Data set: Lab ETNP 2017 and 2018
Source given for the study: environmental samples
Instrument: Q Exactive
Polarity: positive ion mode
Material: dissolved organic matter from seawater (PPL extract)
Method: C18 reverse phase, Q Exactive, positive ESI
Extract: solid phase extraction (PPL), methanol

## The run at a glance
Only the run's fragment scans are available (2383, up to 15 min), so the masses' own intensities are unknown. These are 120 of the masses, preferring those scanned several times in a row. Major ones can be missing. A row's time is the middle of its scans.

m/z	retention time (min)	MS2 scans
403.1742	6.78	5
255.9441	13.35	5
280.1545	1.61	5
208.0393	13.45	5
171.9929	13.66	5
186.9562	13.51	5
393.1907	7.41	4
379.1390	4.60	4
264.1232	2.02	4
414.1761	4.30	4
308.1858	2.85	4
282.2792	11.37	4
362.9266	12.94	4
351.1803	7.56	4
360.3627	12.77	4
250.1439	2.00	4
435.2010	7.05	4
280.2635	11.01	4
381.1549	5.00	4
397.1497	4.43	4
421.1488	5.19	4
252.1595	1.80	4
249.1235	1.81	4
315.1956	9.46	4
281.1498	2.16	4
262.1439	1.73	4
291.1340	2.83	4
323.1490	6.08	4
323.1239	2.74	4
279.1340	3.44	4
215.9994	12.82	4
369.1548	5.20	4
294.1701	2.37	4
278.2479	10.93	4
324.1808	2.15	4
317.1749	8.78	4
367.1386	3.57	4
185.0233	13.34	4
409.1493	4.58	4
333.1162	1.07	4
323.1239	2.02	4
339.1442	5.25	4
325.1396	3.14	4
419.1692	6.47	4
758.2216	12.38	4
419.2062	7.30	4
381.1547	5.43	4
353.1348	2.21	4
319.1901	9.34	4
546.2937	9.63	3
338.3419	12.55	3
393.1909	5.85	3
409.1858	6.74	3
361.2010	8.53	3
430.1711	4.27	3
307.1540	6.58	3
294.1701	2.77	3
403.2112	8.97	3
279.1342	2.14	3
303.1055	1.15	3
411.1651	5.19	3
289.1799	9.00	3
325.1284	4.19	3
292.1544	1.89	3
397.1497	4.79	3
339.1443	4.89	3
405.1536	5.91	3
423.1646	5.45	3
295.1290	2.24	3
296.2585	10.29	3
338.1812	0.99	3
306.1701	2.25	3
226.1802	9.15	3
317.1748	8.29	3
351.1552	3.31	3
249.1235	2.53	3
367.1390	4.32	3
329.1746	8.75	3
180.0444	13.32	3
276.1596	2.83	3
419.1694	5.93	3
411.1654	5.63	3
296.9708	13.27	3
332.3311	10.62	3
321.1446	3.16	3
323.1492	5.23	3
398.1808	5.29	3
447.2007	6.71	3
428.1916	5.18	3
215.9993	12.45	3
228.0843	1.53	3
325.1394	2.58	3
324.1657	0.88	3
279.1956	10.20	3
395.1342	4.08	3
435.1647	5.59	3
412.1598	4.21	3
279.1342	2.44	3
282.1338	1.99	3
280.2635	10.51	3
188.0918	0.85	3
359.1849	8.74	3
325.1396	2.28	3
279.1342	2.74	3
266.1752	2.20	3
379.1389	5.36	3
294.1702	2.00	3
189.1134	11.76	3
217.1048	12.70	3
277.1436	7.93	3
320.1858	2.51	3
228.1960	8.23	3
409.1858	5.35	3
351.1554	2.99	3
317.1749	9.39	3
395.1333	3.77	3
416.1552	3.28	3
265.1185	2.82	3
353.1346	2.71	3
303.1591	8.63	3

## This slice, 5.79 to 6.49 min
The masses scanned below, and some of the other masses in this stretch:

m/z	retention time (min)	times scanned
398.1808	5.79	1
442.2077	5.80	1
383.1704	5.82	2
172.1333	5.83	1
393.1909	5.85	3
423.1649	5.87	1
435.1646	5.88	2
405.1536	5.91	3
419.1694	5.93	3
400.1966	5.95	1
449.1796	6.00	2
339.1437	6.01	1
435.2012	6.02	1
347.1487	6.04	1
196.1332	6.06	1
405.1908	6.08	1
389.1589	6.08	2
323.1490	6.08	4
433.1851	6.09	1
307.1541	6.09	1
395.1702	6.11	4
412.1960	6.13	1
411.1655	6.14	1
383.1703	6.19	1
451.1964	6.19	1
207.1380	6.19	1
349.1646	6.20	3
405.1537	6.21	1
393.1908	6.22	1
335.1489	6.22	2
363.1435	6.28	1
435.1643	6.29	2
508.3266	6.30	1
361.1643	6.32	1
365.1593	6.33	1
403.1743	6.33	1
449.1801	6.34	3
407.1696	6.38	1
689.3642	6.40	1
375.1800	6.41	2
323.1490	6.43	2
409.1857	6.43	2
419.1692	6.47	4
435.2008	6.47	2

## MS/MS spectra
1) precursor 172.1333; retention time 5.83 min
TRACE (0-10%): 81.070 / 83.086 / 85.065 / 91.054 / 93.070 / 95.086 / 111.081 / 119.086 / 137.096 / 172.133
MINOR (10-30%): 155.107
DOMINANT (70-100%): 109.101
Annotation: Likely formula C9H14O2 ([M+NH4]+, ion C9H18NO2+). Estimated probability 0.83.
Assigned peaks:
- 81.070 C6H9+ (loss of C3H9NO2)
- 83.086 C6H11+ (loss of C3H7NO2)
- 95.086 C7H11+ (loss of C2H7NO2)
- 109.101 C8H13+ (loss of CH5NO2)
- 111.081 C7H11O+ (loss of C2H7NO)
- 119.086 C9H11+ (loss of 2 H2O + NH3)
- 137.096 C9H13O+ (loss of H2O + NH3)
- 155.107 C9H15O2+ (loss of NH3)
- 172.133 C9H18NO2+ (precursor)

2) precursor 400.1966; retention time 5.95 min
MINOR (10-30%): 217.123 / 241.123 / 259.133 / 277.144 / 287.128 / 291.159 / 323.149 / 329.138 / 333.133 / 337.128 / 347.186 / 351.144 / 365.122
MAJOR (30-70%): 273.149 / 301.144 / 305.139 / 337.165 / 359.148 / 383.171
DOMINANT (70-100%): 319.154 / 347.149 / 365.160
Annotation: Likely formula C19H26O8 ([M+NH4]+, ion C19H30NO8+). Estimated probability 0.96.
Assigned peaks:
- 217.123 C14H17O2+
- 241.123 C16H17O2+
- 259.133 C16H19O3+
- 273.149 C17H21O3+
- 277.144 C16H21O4+
- 287.128 C17H19O4+
- 291.159 C17H23O4+
- 301.144 C18H21O4+
- 305.139 C17H21O5+
- 319.154 C18H23O5+
- 323.149 C17H23O6+ (loss of C2H7NO2)
- 329.138 C19H21O5+
- 333.133 C18H21O6+
- 337.128 C17H21O7+
- 337.165 C18H25O6+ (loss of CH5NO2)
- 347.149 C19H23O6+ (loss of 2 H2O + NH3)
- 351.144 C18H23O7+
- 365.160 C19H25O7+ (loss of H2O + NH3)
- 383.171 C19H27O8+ (loss of NH3)

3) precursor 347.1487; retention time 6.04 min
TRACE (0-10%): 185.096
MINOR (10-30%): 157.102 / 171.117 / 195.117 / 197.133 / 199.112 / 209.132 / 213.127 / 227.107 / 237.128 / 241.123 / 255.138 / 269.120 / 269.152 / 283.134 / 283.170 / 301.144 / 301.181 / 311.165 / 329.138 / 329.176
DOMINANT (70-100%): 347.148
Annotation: Likely formula C19H22O6 ([M+H]+, ion C19H23O6+). Estimated probability 0.78.
Assigned peaks:
- 157.102 C12H13+
- 171.117 C13H15+
- 185.096 C13H13O+
- 195.117 C15H15+
- 197.133 C15H17+
- 199.112 C14H15O+
- 209.132 C16H17+
- 213.127 C15H17O+
- 227.107 C15H15O2+
- 237.128 C17H17O+
- 241.123 C16H17O2+
- 255.138 C17H19O2+ (loss of C2H4O4)
- 283.134 C18H19O3+ (loss of CH2O2 + H2O)
- 301.144 C18H21O4+ (loss of CH2O2)
- 329.138 C19H21O5+ (loss of H2O)
- 347.148 C19H23O6+ (precursor)
Chance of each structure for C19H22O6 [M+H]+:
- 0.17 Gibberellic acid, C=C1CC23CC1(O)CCC2C12C=CC(O)C(C)(C(=O)O1)C2C3C(=O)O
- 0.06 Ponalactone A, CC(C)C1OC(=O)C=C2C1=CC1OC(=O)C3(C)C(O)C4OC4C2(C)C13
- 0.77 other

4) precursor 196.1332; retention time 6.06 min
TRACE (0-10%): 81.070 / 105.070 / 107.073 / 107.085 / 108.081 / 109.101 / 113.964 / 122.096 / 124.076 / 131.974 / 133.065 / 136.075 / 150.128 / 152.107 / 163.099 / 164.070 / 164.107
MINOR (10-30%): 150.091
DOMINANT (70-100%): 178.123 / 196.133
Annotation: The ion is C11H18NO2+. Estimated probability 1.00.
Assigned peaks:
- 150.091 C9H12NO+ (loss of C2H6O)
- 164.107 C10H14NO+ (loss of CH4O)
- 178.123 C11H16NO+ (loss of H2O)
- 196.133 C11H18NO2+ (precursor)

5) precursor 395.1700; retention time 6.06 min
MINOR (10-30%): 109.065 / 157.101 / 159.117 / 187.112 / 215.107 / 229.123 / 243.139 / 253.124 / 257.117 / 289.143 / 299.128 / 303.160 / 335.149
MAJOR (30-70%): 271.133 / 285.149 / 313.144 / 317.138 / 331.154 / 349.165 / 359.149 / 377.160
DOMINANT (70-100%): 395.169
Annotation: Likely formula C20H26O8 ([M+H]+, ion C20H27O8+). Estimated probability 0.87.
Assigned peaks:
- 109.065 C7H9O+
- 157.101 C12H13+
- 159.117 C12H15+
- 187.112 C13H15O+
- 215.107 C14H15O2+
- 229.123 C15H17O2+
- 243.139 C16H19O2+
- 257.117 C16H17O3+
- 271.133 C17H19O3+
- 285.149 C18H21O3+
- 289.143 C17H21O4+
- 299.128 C18H19O4+
- 303.160 C18H23O4+ (loss of C2H4O4)
- 313.144 C19H21O4+
- 317.138 C18H21O5+ (loss of C2H6O3)
- 331.154 C19H23O5+ (loss of CH2O2 + H2O)
- 335.149 C18H23O6+ (loss of C2H4O2)
- 349.165 C19H25O6+ (loss of CH2O2)
- 359.149 C20H23O6+ (loss of 2 H2O)
- 377.160 C20H25O7+ (loss of H2O)
- 395.169 C20H27O8+ (precursor)

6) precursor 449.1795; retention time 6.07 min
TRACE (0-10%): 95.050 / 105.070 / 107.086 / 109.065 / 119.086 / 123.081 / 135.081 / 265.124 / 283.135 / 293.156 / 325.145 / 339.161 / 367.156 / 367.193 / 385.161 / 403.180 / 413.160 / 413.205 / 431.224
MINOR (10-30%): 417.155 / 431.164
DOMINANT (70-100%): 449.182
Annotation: The ion is C23H29O9+. This scan alone may not settle the call.

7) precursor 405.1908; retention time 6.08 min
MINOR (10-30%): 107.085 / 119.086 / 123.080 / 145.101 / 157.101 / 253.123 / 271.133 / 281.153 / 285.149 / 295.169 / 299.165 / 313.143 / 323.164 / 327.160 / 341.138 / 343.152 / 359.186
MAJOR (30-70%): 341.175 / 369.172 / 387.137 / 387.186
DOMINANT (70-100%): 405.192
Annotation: Likely formula C22H28O7 ([M+H]+, ion C22H29O7+). Estimated probability 0.82.
Assigned peaks:
- 107.085 C8H11+
- 119.086 C9H11+
- 123.080 C8H11O+
- 145.101 C11H13+
- 157.101 C12H13+
- 253.123 C17H17O2+
- 271.133 C17H19O3+
- 281.153 C19H21O2+
- 285.149 C18H21O3+
- 295.169 C20H23O2+
- 299.165 C19H23O3+
- 313.143 C19H21O4+ (loss of C3H8O3)
- 323.164 C21H23O3+
- 327.160 C20H23O4+ (loss of C2H6O3)
- 341.138 C20H21O5+
- 341.175 C21H25O4+ (loss of CH2O2 + H2O)
- 359.186 C21H27O5+ (loss of CH2O2)
- 405.192 C22H29O7+ (precursor)

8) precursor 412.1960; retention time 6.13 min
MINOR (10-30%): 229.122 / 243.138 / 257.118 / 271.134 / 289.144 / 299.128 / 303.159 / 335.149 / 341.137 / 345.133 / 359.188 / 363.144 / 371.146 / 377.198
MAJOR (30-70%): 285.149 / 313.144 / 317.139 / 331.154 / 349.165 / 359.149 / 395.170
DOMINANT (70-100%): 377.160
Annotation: Likely formula C20H26O8 ([M+NH4]+, ion C20H30NO8+). Estimated probability 0.96.
Assigned peaks:
- 229.122 C15H17O2+
- 243.138 C16H19O2+
- 271.134 C17H19O3+
- 285.149 C18H21O3+
- 289.144 C17H21O4+
- 299.128 C18H19O4+
- 303.159 C18H23O4+
- 313.144 C19H21O4+
- 317.139 C18H21O5+
- 331.154 C19H23O5+
- 335.149 C18H23O6+ (loss of C2H7NO2)
- 345.133 C19H21O6+
- 349.165 C19H25O6+ (loss of CH5NO2)
- 359.149 C20H23O6+ (loss of 2 H2O + NH3)
- 363.144 C19H23O7+
- 377.160 C20H25O7+ (loss of H2O + NH3)
- 395.170 C20H27O8+ (loss of NH3)

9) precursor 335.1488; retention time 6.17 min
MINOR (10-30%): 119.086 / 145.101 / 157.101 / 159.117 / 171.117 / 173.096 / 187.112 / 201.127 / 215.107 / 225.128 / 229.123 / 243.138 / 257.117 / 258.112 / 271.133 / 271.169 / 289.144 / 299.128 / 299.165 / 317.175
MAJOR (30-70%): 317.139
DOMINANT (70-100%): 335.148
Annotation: The ion is C18H23O6+. Estimated probability 1.00.
Assigned peaks:
- 119.086 C9H11+
- 145.101 C11H13+
- 157.101 C12H13+
- 159.117 C12H15+
- 171.117 C13H15+
- 173.096 C12H13O+
- 187.112 C13H15O+
- 201.127 C14H17O+
- 215.107 C14H15O2+
- 225.128 C16H17O+
- 229.123 C15H17O2+
- 243.138 C16H19O2+ (loss of C2H4O4)
- 257.117 C16H17O3+ (loss of C2H6O3)
- 271.133 C17H19O3+ (loss of CH2O2 + H2O)
- 289.144 C17H21O4+ (loss of CH2O2)
- 299.128 C18H19O4+ (loss of 2 H2O)
- 317.139 C18H21O5+ (loss of H2O)
- 335.148 C18H23O6+ (precursor)

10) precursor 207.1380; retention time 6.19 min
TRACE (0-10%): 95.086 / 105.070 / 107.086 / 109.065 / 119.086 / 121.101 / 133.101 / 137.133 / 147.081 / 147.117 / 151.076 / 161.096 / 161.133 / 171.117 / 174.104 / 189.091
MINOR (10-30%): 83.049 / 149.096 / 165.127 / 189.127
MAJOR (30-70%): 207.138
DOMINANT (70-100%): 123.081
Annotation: The ion is C13H19O2+. Estimated probability 1.00.
Assigned peaks:
- 83.049 C5H7O+
- 95.086 C7H11+
- 105.070 C8H9+
- 107.086 C8H11+
- 109.065 C7H9O+ (loss of C6H10O)
- 119.086 C9H11+ (loss of C4H8O2)
- 121.101 C9H13+ (loss of C4H6O2)
- 123.081 C8H11O+ (loss of C5H8O)
- 133.101 C10H13+ (loss of C3H6O2)
- 147.081 C10H11O+ (loss of C3H8O)
- 147.117 C11H15+ (loss of C2H4O2)
- 149.096 C10H13O+ (loss of C3H6O)
- 161.096 C11H13O+ (loss of C2H6O)
- 161.133 C12H17+ (loss of CH2O2)
- 165.127 C11H17O+ (loss of C2H2O)
- 171.117 C13H15+ (loss of 2 H2O)
- 189.127 C13H17O+ (loss of H2O)
- 207.138 C13H19O2+ (precursor)
Chance of each structure for C13H18O2 [M+H]+:
- 0.08 4-Oxo-b-ionone, CC(=O)C=CC1=C(C)C(=O)CCC1(C)C
- 0.05 3,5,5-trimethyl-4-[(E)-3-oxobut-1-enyl]cyclohex-2-en-1-one, CC(=O)C=CC1C(C)=CC(=O)CC1(C)C
- 0.05 CC1=CCC2(O1)C(C)=CC(=O)CC2(C)C
- 0.82 other

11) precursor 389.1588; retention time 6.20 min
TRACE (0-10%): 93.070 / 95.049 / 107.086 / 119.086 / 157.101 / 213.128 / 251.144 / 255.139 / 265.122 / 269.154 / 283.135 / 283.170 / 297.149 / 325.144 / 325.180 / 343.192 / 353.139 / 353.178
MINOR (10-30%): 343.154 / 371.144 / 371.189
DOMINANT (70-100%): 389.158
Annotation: Tentative composition C21H25O7+. This scan alone may not settle the call. Estimated probability 0.82.
Assigned peaks:
- 93.070 C7H9+
- 95.049 C6H7O+
- 107.086 C8H11+
- 119.086 C9H11+
- 157.101 C12H13+
- 213.128 C15H17O+
- 255.139 C17H19O2+
- 265.122 C18H17O2+
- 269.154 C18H21O2+
- 283.170 C19H23O2+
- 297.149 C19H21O3+ (loss of C2H4O4)
- 325.144 C20H21O4+ (loss of CH2O2 + H2O)
- 343.154 C20H23O5+ (loss of CH2O2)
- 353.139 C21H21O5+ (loss of 2 H2O)
- 389.158 C21H25O7+ (precursor)

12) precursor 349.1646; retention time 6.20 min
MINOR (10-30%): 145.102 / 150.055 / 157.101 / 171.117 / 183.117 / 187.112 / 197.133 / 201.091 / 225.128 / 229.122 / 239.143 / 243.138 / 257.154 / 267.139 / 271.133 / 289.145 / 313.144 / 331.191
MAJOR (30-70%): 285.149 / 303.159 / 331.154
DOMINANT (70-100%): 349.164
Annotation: The ion is C19H25O6+. Estimated probability 1.00.
Assigned peaks:
- 145.102 C11H13+
- 157.101 C12H13+
- 171.117 C13H15+
- 183.117 C14H15+
- 187.112 C13H15O+
- 197.133 C15H17+
- 201.091 C13H13O2+
- 225.128 C16H17O+
- 229.122 C15H17O2+
- 239.143 C17H19O+
- 243.138 C16H19O2+
- 257.154 C17H21O2+ (loss of C2H4O4)
- 267.139 C18H19O2+
- 271.133 C17H19O3+ (loss of C2H6O3)
- 285.149 C18H21O3+ (loss of CH2O2 + H2O)
- 289.145 C17H21O4+ (loss of C2H4O2)
- 303.159 C18H23O4+ (loss of CH2O2)
- 313.144 C19H21O4+ (loss of 2 H2O)
- 331.154 C19H23O5+ (loss of H2O)
- 349.164 C19H25O6+ (precursor)

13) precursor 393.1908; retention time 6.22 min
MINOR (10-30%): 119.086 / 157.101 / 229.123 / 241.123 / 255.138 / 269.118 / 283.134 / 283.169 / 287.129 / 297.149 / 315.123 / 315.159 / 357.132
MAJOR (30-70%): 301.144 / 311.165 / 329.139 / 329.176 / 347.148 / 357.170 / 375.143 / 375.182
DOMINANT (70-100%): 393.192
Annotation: Likely formula C21H28O7 ([M+H]+, ion C21H29O7+). Estimated probability 0.89.
Assigned peaks:
- 119.086 C9H11+
- 157.101 C12H13+
- 229.123 C15H17O2+
- 241.123 C16H17O2+
- 255.138 C17H19O2+
- 283.134 C18H19O3+
- 283.169 C19H23O2+
- 287.129 C17H19O4+
- 297.149 C19H21O3+
- 301.144 C18H21O4+ (loss of C3H8O3)
- 311.165 C20H23O3+
- 315.123 C18H19O5+
- 315.159 C19H23O4+ (loss of C2H6O3)
- 329.139 C19H21O5+
- 329.176 C20H25O4+ (loss of CH2O2 + H2O)
- 357.170 C21H25O5+ (loss of 2 H2O)
- 375.182 C21H27O6+ (loss of H2O)
- 393.192 C21H29O7+ (precursor)

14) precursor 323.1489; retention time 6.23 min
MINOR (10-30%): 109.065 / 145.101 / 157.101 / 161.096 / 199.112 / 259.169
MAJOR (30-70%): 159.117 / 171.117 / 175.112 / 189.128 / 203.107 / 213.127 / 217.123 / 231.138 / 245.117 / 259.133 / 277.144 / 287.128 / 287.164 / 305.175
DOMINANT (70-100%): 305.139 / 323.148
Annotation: Likely formula C17H22O6 ([M+H]+, ion C17H23O6+). Estimated probability 0.91.
Assigned peaks:
- 109.065 C7H9O+
- 145.101 C11H13+
- 157.101 C12H13+
- 159.117 C12H15+
- 161.096 C11H13O+
- 171.117 C13H15+
- 175.112 C12H15O+
- 189.128 C13H17O+
- 199.112 C14H15O+
- 203.107 C13H15O2+
- 213.127 C15H17O+
- 217.123 C14H17O2+
- 231.138 C15H19O2+ (loss of C2H4O4)
- 245.117 C15H17O3+ (loss of C2H6O3)
- 259.133 C16H19O3+ (loss of CH2O2 + H2O)
- 277.144 C16H21O4+ (loss of CH2O2)
- 287.128 C17H19O4+ (loss of 2 H2O)
- 305.139 C17H21O5+ (loss of H2O)
- 323.148 C17H23O6+ (precursor)

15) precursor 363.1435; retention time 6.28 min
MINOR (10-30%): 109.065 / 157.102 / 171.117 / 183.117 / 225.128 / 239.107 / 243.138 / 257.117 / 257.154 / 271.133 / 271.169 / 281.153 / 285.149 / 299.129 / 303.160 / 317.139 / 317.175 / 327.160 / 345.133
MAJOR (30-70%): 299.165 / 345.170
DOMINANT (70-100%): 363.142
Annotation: Neutral losses: H2O to 345.133, CH2O2 to 317.139, CH2O2 + H2O to 299.129. Fragments with one fitting formula: 171.117 C13H15+, 157.102 C12H13+, 109.065 C7H9O+. Formula: undetermined. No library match.

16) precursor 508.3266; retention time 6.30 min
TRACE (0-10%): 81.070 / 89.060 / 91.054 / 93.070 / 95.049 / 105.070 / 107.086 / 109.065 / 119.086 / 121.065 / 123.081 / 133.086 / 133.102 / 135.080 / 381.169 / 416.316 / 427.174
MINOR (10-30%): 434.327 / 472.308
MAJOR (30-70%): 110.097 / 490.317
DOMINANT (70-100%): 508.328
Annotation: The ion is C28H46NO7+. Estimated probability 1.00.
Assigned peaks:
- 81.070 C6H9+
- 91.054 C7H7+
- 93.070 C7H9+
- 95.049 C6H7O+
- 105.070 C8H9+
- 107.086 C8H11+
- 109.065 C7H9O+
- 110.097 C7H12N+
- 119.086 C9H11+
- 121.065 C8H9O+
- 123.081 C8H11O+
- 133.102 C10H13+
- 135.080 C9H11O+
- 416.316 C26H42NO3+ (loss of C2H4O4)
- 434.327 C26H44NO4+ (loss of C2H2O3)
- 490.317 C28H44NO6+ (loss of H2O)
- 508.328 C28H46NO7+ (precursor)

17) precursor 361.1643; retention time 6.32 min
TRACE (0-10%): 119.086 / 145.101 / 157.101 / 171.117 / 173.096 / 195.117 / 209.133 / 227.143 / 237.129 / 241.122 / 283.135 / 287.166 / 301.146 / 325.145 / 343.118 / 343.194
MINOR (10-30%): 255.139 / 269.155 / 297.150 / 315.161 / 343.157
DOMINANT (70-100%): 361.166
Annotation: Likely formula C20H24O6 ([M+H]+, ion C20H25O6+). Estimated probability 0.85.
Assigned peaks:
- 119.086 C9H11+
- 145.101 C11H13+
- 157.101 C12H13+
- 171.117 C13H15+
- 173.096 C12H13O+
- 195.117 C15H15+
- 209.133 C16H17+
- 227.143 C16H19O+
- 241.122 C16H17O2+
- 255.139 C17H19O2+
- 361.166 C20H25O6+ (precursor)

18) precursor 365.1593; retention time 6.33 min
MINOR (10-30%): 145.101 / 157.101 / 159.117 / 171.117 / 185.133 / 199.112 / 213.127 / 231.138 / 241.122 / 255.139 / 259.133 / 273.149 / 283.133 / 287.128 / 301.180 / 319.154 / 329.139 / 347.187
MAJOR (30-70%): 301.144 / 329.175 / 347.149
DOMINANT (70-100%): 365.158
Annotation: Likely formula C19H24O7 ([M+H]+, ion C19H25O7+). Estimated probability 0.89.
Assigned peaks:
- 145.101 C11H13+
- 157.101 C12H13+
- 159.117 C12H15+
- 171.117 C13H15+
- 185.133 C14H17+
- 199.112 C14H15O+
- 213.127 C15H17O+
- 231.138 C15H19O2+
- 241.122 C16H17O2+
- 255.139 C17H19O2+
- 259.133 C16H19O3+
- 273.149 C17H21O3+ (loss of C2H4O4)
- 283.133 C18H19O3+
- 287.128 C17H19O4+ (loss of C2H6O3)
- 301.144 C18H21O4+ (loss of CH2O2 + H2O)
- 319.154 C18H23O5+ (loss of CH2O2)
- 329.139 C19H21O5+ (loss of 2 H2O)
- 347.149 C19H23O6+ (loss of H2O)
- 365.158 C19H25O7+ (precursor)

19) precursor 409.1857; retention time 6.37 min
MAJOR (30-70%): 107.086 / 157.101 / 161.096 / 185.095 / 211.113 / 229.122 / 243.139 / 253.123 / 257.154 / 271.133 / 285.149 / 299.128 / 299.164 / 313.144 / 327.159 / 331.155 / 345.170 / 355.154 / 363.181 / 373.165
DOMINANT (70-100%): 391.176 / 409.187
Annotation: Likely formula C21H28O8 ([M+H]+, ion C21H29O8+). Estimated probability 0.95.
Assigned peaks:
- 107.086 C8H11+
- 157.101 C12H13+
- 161.096 C11H13O+
- 185.095 C13H13O+
- 211.113 C15H15O+
- 229.122 C15H17O2+
- 243.139 C16H19O2+
- 257.154 C17H21O2+
- 271.133 C17H19O3+
- 285.149 C18H21O3+
- 299.128 C18H19O4+
- 299.164 C19H23O3+
- 313.144 C19H21O4+
- 327.159 C20H23O4+
- 331.155 C19H23O5+ (loss of C2H6O3)
- 345.170 C20H25O5+ (loss of CH2O2 + H2O)
- 355.154 C21H23O5+ (loss of 3 H2O)
- 363.181 C20H27O6+ (loss of CH2O2)
- 373.165 C21H25O6+ (loss of 2 H2O)
- 391.176 C21H27O7+ (loss of H2O)
- 409.187 C21H29O8+ (precursor)

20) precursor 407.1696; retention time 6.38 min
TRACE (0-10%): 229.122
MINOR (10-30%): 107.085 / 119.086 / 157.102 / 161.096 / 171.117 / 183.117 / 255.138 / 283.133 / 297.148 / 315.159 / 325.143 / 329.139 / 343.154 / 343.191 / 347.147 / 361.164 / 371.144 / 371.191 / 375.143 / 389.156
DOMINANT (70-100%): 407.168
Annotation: Likely formula C21H26O8 ([M+H]+, ion C21H27O8+). Estimated probability 0.84.
Assigned peaks:
- 107.085 C8H11+
- 119.086 C9H11+
- 157.102 C12H13+
- 161.096 C11H13O+
- 171.117 C13H15+
- 183.117 C14H15+
- 229.122 C15H17O2+
- 255.138 C17H19O2+
- 283.133 C18H19O3+
- 297.148 C19H21O3+
- 315.159 C19H23O4+ (loss of C2H4O4)
- 325.143 C20H21O4+
- 329.139 C19H21O5+ (loss of C2H6O3)
- 343.154 C20H23O5+ (loss of CH2O2 + H2O)
- 361.164 C20H25O6+ (loss of CH2O2)
- 375.143 C20H23O7+ (loss of CH4O)
- 407.168 C21H27O8+ (precursor)

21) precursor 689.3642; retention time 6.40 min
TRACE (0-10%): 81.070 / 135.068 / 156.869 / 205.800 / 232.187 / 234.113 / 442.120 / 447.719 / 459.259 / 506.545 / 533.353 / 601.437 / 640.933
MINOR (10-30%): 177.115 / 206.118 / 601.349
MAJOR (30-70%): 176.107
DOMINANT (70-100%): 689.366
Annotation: Formula candidates: C36H53N2O11+ 0.16. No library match.

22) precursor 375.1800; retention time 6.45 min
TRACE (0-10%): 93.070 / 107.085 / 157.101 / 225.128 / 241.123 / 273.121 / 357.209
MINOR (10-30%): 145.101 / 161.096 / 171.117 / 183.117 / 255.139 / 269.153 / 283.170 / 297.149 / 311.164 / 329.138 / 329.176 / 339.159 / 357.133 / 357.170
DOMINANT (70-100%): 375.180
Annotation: The ion is C21H27O6+. Estimated probability 1.00.
Assigned peaks:
- 93.070 C7H9+
- 107.085 C8H11+
- 145.101 C11H13+
- 157.101 C12H13+
- 161.096 C11H13O+
- 171.117 C13H15+
- 183.117 C14H15+
- 225.128 C16H17O+
- 241.123 C16H17O2+
- 255.139 C17H19O2+
- 269.153 C18H21O2+
- 283.170 C19H23O2+ (loss of C2H4O4)
- 297.149 C19H21O3+ (loss of C2H6O3)
- 311.164 C20H23O3+ (loss of CH2O2 + H2O)
- 329.138 C19H21O5+ (loss of C2H6O)
- 329.176 C20H25O4+ (loss of CH2O2)
- 339.159 C21H23O4+ (loss of 2 H2O)
- 357.170 C21H25O5+ (loss of H2O)
- 375.180 C21H27O6+ (precursor)

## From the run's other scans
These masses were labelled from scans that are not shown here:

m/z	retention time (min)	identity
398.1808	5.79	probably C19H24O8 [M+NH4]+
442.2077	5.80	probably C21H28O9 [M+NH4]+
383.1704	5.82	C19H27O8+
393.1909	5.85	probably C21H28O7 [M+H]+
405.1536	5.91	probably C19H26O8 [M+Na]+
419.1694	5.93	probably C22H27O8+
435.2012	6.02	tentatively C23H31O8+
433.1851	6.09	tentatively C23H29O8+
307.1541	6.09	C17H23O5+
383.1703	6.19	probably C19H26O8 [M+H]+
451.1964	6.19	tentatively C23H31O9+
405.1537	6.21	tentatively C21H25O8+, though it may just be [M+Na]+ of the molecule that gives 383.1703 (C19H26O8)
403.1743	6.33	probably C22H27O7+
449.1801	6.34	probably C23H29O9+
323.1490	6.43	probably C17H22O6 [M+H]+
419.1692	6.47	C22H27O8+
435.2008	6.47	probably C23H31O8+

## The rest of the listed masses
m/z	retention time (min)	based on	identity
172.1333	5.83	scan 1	probably C9H14O2 [M+NH4]+
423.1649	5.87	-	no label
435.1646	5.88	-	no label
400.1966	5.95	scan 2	probably C19H26O8 [M+NH4]+
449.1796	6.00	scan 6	probably C23H29O9+
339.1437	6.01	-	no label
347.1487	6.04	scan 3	probably C19H22O6 [M+H]+
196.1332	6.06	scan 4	C11H18NO2+
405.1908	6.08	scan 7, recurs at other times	probably C22H28O7 [M+H]+ (perhaps background, or a peak's tail)
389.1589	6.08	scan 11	tentatively C21H25O7+
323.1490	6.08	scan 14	probably C17H22O6 [M+H]+
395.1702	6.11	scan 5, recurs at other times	probably C20H26O8 [M+H]+ (perhaps background, or a peak's tail)
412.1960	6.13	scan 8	probably C20H26O8 [M+NH4]+
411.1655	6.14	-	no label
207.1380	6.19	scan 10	C13H19O2+
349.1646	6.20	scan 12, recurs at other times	C19H25O6+ (perhaps background, or a peak's tail)
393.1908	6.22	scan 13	probably C21H28O7 [M+H]+
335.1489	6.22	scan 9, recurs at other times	C18H23O6+ (perhaps background, or a peak's tail)
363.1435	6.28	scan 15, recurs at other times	no label (perhaps background, or a peak's tail)
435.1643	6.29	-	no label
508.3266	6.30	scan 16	C28H46NO7+
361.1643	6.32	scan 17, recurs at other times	probably C20H24O6 [M+H]+ (perhaps background, or a peak's tail)
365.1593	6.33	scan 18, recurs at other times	probably C19H24O7 [M+H]+ (perhaps background, or a peak's tail)
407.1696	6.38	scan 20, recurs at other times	probably C21H26O8 [M+H]+ (perhaps background, or a peak's tail)
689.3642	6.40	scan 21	no label
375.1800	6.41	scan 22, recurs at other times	C21H27O6+ (perhaps background, or a peak's tail)
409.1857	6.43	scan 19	probably C21H28O8 [M+H]+